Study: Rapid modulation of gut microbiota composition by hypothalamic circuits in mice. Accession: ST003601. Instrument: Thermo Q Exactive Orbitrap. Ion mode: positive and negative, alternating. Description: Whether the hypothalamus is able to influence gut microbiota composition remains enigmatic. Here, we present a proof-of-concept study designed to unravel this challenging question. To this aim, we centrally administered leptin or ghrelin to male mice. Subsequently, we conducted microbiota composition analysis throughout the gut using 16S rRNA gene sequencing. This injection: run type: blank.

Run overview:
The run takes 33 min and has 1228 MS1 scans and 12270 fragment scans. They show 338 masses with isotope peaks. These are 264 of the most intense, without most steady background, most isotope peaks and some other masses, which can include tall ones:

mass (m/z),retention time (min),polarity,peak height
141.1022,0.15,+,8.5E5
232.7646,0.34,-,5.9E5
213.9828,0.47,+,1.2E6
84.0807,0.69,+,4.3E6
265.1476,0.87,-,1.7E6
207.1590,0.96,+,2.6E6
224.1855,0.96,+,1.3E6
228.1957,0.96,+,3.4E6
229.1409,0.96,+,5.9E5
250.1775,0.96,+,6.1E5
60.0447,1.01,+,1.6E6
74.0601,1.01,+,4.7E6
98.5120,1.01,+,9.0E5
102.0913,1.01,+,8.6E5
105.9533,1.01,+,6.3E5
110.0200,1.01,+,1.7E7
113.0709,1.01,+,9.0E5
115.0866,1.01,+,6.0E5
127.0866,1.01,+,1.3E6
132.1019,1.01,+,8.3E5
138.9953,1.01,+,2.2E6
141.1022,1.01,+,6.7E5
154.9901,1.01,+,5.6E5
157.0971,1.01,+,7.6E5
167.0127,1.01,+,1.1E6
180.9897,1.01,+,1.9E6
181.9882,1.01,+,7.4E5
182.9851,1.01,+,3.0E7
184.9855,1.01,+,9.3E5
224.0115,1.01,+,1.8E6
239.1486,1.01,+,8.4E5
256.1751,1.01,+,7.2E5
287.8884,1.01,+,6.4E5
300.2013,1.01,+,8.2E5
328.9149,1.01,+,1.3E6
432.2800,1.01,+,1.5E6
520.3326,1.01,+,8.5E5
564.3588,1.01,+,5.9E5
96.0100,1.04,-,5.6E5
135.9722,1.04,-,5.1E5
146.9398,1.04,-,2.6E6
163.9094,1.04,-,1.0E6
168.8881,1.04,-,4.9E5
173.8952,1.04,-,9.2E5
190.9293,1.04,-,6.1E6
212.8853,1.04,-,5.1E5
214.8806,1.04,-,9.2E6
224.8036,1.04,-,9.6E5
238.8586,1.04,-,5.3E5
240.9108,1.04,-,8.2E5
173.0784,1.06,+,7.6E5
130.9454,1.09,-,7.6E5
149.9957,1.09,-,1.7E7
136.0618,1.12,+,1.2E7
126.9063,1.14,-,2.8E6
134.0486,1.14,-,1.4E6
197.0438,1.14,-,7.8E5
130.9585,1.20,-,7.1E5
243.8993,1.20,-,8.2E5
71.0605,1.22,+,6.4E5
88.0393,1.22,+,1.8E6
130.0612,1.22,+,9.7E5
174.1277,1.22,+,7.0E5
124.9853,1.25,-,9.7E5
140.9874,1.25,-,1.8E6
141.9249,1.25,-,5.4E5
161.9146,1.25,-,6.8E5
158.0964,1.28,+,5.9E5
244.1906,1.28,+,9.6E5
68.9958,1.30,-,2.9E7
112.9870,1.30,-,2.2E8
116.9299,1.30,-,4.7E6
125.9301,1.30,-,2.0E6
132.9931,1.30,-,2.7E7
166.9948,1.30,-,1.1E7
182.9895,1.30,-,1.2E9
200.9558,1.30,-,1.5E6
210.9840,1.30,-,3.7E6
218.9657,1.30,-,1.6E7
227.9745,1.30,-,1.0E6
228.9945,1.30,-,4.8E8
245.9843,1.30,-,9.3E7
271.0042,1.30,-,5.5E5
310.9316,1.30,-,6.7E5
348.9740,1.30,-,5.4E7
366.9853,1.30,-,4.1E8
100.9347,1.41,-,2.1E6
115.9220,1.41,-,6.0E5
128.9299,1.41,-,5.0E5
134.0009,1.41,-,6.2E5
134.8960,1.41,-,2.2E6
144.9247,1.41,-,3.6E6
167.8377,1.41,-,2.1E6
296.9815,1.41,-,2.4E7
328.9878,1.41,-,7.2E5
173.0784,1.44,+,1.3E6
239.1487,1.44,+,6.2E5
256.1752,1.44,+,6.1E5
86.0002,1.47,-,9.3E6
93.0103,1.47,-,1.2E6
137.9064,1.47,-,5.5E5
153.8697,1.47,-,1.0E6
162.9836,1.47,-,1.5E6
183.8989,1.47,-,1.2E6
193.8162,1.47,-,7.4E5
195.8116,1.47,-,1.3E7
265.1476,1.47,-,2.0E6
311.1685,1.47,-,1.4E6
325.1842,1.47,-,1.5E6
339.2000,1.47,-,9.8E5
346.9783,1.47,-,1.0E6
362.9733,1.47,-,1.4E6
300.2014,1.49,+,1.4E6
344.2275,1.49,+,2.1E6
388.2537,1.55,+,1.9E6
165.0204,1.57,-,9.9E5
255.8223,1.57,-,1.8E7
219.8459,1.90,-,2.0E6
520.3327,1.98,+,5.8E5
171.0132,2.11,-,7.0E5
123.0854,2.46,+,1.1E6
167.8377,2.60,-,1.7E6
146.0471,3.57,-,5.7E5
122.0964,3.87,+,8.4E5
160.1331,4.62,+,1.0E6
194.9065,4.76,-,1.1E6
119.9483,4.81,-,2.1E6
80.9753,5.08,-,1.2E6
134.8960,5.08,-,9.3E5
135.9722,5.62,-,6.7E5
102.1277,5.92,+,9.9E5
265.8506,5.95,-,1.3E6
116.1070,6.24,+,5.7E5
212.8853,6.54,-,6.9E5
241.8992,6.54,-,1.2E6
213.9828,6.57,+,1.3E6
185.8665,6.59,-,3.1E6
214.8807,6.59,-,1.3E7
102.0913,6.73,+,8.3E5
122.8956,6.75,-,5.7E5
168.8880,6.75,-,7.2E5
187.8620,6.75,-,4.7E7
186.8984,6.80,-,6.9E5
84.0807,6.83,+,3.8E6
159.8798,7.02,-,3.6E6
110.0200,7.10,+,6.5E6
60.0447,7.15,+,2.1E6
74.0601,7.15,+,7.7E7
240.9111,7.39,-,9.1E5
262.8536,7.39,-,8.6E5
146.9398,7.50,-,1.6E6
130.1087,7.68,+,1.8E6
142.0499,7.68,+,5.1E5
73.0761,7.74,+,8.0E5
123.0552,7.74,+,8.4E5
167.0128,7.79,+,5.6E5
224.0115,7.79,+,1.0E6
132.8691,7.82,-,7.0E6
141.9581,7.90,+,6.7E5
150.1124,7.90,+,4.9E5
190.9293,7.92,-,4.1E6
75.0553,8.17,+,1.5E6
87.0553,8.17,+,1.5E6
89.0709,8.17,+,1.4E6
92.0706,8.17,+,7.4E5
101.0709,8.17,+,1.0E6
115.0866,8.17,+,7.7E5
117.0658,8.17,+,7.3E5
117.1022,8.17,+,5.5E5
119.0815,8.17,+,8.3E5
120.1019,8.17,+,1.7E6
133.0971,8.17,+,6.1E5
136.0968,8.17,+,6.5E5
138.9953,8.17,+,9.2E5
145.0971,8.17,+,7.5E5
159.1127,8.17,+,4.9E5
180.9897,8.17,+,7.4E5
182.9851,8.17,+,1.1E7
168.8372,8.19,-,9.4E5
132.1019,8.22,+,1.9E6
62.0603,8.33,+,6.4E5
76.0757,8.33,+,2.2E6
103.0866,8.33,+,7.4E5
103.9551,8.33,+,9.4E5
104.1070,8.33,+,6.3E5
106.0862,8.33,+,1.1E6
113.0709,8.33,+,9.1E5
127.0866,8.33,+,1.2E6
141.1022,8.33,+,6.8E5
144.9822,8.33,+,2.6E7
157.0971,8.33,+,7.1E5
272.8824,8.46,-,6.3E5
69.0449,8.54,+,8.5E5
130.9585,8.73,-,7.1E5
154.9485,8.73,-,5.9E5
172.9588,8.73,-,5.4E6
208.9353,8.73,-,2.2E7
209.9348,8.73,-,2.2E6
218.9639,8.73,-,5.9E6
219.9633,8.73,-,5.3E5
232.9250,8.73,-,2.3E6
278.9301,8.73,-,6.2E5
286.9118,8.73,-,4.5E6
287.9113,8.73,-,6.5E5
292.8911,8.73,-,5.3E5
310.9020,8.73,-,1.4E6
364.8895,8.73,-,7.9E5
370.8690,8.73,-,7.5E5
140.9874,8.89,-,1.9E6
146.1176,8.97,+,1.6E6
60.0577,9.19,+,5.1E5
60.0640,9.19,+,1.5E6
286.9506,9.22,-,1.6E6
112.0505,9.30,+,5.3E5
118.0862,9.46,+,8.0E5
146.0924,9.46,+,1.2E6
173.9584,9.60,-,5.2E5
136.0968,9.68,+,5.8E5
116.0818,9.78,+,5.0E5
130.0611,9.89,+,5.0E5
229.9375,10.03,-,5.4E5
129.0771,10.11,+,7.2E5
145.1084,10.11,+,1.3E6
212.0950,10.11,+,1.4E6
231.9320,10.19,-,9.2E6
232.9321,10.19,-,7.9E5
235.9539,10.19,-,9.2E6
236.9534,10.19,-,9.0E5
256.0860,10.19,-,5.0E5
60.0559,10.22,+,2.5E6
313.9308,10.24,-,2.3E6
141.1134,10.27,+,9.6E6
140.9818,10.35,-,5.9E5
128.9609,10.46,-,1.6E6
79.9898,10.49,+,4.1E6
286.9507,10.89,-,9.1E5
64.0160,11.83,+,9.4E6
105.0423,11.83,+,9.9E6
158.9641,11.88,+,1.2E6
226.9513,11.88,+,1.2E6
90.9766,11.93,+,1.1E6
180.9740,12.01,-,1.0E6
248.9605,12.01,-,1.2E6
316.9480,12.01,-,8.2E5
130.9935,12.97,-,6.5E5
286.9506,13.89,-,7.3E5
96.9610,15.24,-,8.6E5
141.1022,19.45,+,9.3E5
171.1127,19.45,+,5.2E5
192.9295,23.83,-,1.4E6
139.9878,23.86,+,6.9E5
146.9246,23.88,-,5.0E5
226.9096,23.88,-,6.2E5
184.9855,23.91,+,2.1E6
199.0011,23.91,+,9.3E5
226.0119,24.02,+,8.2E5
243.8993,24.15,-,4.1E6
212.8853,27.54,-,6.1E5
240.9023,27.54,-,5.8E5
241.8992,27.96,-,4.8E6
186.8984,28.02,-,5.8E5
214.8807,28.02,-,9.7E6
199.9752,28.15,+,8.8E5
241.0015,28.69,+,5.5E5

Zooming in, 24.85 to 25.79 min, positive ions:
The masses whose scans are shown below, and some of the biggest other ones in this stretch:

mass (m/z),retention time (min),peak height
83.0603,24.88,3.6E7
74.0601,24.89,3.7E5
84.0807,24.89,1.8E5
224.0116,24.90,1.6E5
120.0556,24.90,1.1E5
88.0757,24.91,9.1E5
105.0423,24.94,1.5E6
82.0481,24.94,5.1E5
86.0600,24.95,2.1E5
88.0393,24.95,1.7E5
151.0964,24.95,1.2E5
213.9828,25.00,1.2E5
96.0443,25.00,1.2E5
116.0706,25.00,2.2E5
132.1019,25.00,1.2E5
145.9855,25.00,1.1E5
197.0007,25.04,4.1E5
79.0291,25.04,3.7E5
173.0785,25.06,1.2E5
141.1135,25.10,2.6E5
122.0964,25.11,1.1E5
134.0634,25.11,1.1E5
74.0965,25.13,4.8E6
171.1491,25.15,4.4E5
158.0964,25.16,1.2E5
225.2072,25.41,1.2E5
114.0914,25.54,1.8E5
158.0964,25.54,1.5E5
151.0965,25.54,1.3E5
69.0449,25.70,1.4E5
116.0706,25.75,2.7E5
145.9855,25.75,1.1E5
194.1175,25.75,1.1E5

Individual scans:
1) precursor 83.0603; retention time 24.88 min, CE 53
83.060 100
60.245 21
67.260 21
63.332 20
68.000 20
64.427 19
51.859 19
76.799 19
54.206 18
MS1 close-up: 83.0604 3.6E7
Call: The ion is C4H7N2+. A better scan would help confirm this. Much of the strong signal is not assigned to this ion.

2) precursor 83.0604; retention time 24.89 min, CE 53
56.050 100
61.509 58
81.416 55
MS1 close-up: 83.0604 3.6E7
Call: The ion is C4H7N2+. A better scan would help confirm this. Much of the strong signal is not assigned to this ion.

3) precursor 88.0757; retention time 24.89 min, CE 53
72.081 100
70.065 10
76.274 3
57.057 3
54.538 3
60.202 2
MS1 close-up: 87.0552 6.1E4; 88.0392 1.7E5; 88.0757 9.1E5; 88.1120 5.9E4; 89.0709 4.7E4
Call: The ion is C4H10NO+.

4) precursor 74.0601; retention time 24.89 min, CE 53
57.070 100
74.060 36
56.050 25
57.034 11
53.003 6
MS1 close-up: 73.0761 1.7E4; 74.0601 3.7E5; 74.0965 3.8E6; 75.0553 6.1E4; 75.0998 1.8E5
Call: C3H8NO+; most likely C3H7NO as [M+H]+. No structure assigned. The spectrum may be mixed.

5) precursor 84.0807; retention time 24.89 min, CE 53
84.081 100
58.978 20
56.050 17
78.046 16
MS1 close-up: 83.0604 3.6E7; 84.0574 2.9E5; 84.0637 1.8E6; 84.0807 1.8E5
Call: C5H10N+; most likely C5H9N as [M+H]+. No structure assigned. The spectrum may be mixed.

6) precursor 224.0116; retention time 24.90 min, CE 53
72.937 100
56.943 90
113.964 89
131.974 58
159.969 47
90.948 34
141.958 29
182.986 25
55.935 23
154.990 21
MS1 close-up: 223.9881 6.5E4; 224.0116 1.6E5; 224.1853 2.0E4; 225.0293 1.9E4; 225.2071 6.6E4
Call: Likely inorganic or metal-containing ion.

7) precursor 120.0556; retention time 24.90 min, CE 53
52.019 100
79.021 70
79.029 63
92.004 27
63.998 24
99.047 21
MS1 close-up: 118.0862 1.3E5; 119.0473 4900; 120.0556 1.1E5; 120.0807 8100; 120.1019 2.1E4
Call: The ion is C6H6N3+. A better scan would help confirm this.
Peak formulas, by exact mass: 52.019: C3H2N+; 79.029: C4H3N2+

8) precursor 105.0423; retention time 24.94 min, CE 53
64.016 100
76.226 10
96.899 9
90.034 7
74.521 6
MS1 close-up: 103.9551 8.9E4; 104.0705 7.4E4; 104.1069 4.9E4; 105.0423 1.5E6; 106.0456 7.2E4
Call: Ion formula probably C4H6N2Na+.
Peak formulas, by exact mass: 64.016: C2H3NNa+

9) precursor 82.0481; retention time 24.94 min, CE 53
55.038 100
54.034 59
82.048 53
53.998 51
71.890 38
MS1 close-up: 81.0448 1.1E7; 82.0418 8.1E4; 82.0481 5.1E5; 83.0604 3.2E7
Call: The ion is C4H5N2+. The selected precursor is its M+1 isotope peak.

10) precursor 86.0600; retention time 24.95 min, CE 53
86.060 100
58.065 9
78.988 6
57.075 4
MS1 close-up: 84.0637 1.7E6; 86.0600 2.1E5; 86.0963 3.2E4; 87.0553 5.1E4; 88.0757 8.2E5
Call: Ion formula probably C4H8NO+.

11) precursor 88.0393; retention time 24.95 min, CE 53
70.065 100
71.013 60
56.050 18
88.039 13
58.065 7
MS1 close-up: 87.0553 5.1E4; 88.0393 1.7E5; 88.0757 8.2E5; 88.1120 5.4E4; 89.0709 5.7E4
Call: The ion is C3H6NO2+. The spectrum may be mixed.

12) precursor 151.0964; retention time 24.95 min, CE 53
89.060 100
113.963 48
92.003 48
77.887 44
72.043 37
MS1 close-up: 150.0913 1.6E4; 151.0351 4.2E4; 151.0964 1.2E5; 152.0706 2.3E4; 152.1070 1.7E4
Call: C6H15O4+; most likely C6H14O4 as [M+H]+. No structure assigned. Much of the strong signal is not assigned to this ion.

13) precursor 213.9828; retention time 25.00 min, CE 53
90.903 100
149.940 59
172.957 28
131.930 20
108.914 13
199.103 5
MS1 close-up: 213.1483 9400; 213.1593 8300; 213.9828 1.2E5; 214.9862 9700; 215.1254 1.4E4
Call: Likely inorganic or metal-containing ion.

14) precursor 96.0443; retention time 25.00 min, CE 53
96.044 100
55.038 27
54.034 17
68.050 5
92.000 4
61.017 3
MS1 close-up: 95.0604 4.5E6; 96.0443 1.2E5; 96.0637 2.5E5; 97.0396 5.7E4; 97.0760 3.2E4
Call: The ion is C5H6NO+. The spectrum may be mixed.

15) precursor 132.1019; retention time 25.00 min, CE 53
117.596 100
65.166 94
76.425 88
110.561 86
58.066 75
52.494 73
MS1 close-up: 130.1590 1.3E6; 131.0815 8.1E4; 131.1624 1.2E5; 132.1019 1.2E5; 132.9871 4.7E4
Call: The ion is C6H14NO2+. A better scan would help confirm this. Much of the strong signal is not assigned to this ion.

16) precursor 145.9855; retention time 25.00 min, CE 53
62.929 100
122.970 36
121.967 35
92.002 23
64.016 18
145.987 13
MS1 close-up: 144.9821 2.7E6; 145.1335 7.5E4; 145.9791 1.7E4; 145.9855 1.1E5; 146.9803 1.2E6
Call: Likely inorganic or metal-containing ion.

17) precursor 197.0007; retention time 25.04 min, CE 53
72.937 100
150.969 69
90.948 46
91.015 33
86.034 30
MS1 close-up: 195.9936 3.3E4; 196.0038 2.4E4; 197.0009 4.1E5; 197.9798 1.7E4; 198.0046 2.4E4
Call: Likely inorganic or metal-containing ion.

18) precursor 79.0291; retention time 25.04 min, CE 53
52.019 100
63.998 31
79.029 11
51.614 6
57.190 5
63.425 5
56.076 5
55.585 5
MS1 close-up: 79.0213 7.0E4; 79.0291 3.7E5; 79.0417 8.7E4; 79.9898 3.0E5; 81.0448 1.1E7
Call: C4H3N2+; most likely C4H2N2 as [M+H]+. No structure assigned.
Peak formulas, by exact mass: 52.019: C3H2N+; 79.029: precursor

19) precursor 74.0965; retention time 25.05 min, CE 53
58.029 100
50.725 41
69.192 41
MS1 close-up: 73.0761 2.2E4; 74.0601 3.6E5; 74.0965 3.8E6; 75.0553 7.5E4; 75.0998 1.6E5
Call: The ion is C4H12N+. A better scan would help confirm this. Much of the strong signal is not assigned to this ion.

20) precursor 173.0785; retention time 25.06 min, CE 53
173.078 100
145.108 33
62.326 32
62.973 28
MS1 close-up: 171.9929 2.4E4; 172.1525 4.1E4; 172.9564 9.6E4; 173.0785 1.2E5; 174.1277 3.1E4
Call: Ion formula probably C6H14NaO4+. Another ion of the same compound would help confirm this.

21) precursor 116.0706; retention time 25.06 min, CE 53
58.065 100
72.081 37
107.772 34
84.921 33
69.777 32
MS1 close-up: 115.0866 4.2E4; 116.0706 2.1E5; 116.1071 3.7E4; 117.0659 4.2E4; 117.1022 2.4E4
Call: The ion is C5H10NO2+.
Peak formulas, by exact mass: 58.065: C3H8N+; 72.081: C4H10N+

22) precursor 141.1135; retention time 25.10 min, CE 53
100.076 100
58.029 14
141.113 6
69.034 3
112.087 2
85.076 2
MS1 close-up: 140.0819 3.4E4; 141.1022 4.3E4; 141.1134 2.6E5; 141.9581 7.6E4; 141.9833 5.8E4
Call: Ion formula probably C6H13N4+.

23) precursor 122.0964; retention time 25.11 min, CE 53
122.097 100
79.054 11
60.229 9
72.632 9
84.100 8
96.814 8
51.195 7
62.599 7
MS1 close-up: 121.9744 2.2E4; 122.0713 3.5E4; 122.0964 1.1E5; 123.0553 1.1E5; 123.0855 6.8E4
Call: The ion is C8H12N+. A better scan would help confirm this.

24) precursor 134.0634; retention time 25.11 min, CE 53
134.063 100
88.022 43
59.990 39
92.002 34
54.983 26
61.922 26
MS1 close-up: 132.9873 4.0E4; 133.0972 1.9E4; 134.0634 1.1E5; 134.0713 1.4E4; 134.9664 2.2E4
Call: Ion formula probably C5H12NOS+.

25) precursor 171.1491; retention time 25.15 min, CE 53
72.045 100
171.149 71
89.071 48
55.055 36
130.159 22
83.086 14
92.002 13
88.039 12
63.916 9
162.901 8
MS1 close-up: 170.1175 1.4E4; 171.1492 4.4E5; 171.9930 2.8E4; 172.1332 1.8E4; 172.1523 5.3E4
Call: [M+H]+ of C9H18N2O; best candidate, uncertain: 3-Cyclohexyl-1,1-dimethylurea, CN(C)C(=O)NC1CCCCC1.
Possible structures for C9H18N2O [M+H]+ (probability): 3-Cyclohexyl-1,1-dimethylurea, CN(C)C(=O)NC1CCCCC1 (0.58); N,N,4,4,6-pentamethyl-5,6-dihydro-1,3-oxazin-2-amine, CC1CC(C)(C)N=C(N(C)C)O1 (0.10); other (0.32)
Peak formulas, by exact mass: 55.055: C4H7+; 72.045: C3H6NO+; 83.086: C6H11+; 89.071: C3H9N2O+; 171.149: precursor

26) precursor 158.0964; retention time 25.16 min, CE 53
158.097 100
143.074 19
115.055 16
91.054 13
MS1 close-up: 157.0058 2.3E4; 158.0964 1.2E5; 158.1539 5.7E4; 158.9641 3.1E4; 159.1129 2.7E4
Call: C11H12N+; most likely C11H11N as [M+H]+. No structure assigned.
Possible structures for C11H11N [M+H]+ (probability): 2,6-Dimethylquinoline, Cc1ccc2nc(C)ccc2c1 (0.11); 2,4-dimethylquinoline, Cc1cc(C)c2ccccc2n1 (0.08); 2,7-dimethylquinoline, Cc1ccc2ccc(C)nc2c1 (0.06); 2,8-dimethylquinoline, Cc1ccc2cccc(C)c2n1 (0.05); other (0.70)
Peak formulas, by exact mass: 91.054: C7H7+; 115.055: C9H7+; 143.074: C10H9N+•; 158.097: precursor

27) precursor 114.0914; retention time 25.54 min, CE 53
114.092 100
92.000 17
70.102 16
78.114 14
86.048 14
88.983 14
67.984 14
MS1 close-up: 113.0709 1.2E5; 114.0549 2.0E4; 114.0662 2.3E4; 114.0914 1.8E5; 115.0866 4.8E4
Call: Ion formula probably C6H12NO+.

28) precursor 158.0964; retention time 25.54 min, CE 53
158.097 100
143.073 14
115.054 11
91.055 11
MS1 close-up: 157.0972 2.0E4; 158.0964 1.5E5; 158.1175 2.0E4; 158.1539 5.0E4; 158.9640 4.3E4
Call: C11H12N+; most likely C11H11N as [M+H]+. No structure assigned.
Possible structures for C11H11N [M+H]+ (probability): 2,6-Dimethylquinoline, Cc1ccc2nc(C)ccc2c1 (0.11); 2,4-dimethylquinoline, Cc1cc(C)c2ccccc2n1 (0.08); 2,7-dimethylquinoline, Cc1ccc2ccc(C)nc2c1 (0.06); 2,8-dimethylquinoline, Cc1ccc2cccc(C)c2n1 (0.05); other (0.70)
Peak formulas, by exact mass: 91.055: C7H7+; 115.054: C9H7+; 143.073: C10H9N+•; 158.097: precursor

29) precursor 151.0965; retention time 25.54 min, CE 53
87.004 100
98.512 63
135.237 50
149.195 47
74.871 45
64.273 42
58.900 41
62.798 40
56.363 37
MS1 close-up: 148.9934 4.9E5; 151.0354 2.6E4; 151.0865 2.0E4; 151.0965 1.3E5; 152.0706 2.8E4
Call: Ion formula probably C6H15O4+. Much of the strong signal is not assigned to this ion.

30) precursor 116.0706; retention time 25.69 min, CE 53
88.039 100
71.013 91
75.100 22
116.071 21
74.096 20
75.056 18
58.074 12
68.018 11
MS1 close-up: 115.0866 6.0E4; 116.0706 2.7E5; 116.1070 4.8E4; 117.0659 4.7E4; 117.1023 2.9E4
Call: C5H10NO2+; most likely C5H9NO2 as [M+H]+. No structure assigned. A better scan would help confirm this.
Peak formulas, by exact mass: 71.013: C3H3O2+; 88.039: C3H6NO2+; 116.071: precursor

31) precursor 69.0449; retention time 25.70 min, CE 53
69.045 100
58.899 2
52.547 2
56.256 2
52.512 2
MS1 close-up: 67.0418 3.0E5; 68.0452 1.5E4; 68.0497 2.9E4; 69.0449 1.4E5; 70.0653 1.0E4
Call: Ion formula probably C3H5N2+. Possibly formed in the source.

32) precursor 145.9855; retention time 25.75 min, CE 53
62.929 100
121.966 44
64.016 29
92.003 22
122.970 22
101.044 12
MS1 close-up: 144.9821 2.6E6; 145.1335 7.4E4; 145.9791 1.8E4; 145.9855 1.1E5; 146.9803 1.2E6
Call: Likely inorganic or metal-containing ion.

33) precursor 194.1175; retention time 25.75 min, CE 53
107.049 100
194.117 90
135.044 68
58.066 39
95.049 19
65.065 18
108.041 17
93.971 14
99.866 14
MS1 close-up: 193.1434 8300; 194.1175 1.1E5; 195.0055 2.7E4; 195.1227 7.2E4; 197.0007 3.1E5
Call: Mass differences fit C3H9N to 135.044.

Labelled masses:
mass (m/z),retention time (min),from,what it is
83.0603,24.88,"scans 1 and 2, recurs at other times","probably C4H7N2+ (the spectrum may be mixed) (perhaps background, or a peak's tail)"
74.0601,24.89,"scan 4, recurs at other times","probably C3H7NO [M+H]+ (the spectrum may be mixed) (perhaps background, or a peak's tail)"
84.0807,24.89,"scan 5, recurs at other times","probably C5H9N [M+H]+ (the spectrum may be mixed) (perhaps background, or a peak's tail)"
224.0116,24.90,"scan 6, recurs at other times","probably an inorganic or metal-containing ion (perhaps background, or a peak's tail)"
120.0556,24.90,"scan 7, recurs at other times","probably C6H6N3+ (perhaps background, or a peak's tail)"
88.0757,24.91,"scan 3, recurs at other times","probably C4H10NO+ (perhaps background, or a peak's tail)"
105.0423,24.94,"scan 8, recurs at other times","tentatively C4H6N2Na+ (perhaps background, or a peak's tail)"
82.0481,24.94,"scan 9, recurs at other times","perhaps an isotope peak of C4H5N2+ (perhaps background, or a peak's tail)"
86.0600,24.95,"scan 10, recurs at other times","tentatively C4H8NO+ (perhaps background, or a peak's tail)"
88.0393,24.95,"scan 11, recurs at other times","probably C3H6NO2+ (the spectrum may be mixed) (perhaps background, or a peak's tail)"
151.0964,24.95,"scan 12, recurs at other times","probably C6H14O4 [M+H]+ (the spectrum may be mixed) (perhaps background, or a peak's tail)"
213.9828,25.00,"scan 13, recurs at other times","probably an inorganic or metal-containing ion (perhaps background, or a peak's tail)"
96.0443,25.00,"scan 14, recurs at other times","probably C5H6NO+ (the spectrum may be mixed) (perhaps background, or a peak's tail)"
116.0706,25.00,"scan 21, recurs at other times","C5H10NO2+ (perhaps background, or a peak's tail)"
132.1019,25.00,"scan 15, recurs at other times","probably C6H14NO2+ (the spectrum may be mixed) (perhaps background, or a peak's tail)"
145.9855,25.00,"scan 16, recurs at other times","probably an inorganic or metal-containing ion (perhaps background, or a peak's tail)"
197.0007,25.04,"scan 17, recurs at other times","probably an inorganic or metal-containing ion (perhaps background, or a peak's tail)"
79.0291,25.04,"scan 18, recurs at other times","probably C4H2N2 [M+H]+ (perhaps background, or a peak's tail)"
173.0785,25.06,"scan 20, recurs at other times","tentatively C6H14NaO4+ (perhaps background, or a peak's tail)"
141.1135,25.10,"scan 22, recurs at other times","tentatively C6H13N4+ (perhaps background, or a peak's tail)"
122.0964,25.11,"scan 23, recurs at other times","probably C8H12N+ (perhaps background, or a peak's tail)"
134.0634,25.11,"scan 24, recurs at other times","tentatively C5H12NOS+ (perhaps background, or a peak's tail)"
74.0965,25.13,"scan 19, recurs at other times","probably C4H12N+ (the spectrum may be mixed) (perhaps background, or a peak's tail)"
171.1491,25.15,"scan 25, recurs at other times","tentatively 3-Cyclohexyl-1,1-dimethylurea, C9H18N2O [M+H]+ (perhaps background, or a peak's tail)"
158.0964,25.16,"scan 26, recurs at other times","probably C11H11N [M+H]+ (perhaps background, or a peak's tail)"
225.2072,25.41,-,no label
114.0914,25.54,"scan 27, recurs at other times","tentatively C6H12NO+ (perhaps background, or a peak's tail)"
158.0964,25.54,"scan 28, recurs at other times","probably C11H11N [M+H]+ (perhaps background, or a peak's tail)"
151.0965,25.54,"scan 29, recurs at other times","tentatively C6H15O4+ (the spectrum may be mixed) (perhaps background, or a peak's tail)"
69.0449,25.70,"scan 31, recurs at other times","tentatively C3H5N2+ (perhaps background, or a peak's tail)"
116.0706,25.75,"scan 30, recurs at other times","probably C5H9NO2 [M+H]+ (perhaps background, or a peak's tail)"
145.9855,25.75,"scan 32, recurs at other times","probably an inorganic or metal-containing ion (perhaps background, or a peak's tail)"
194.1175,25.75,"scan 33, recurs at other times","no label (perhaps background, or a peak's tail)"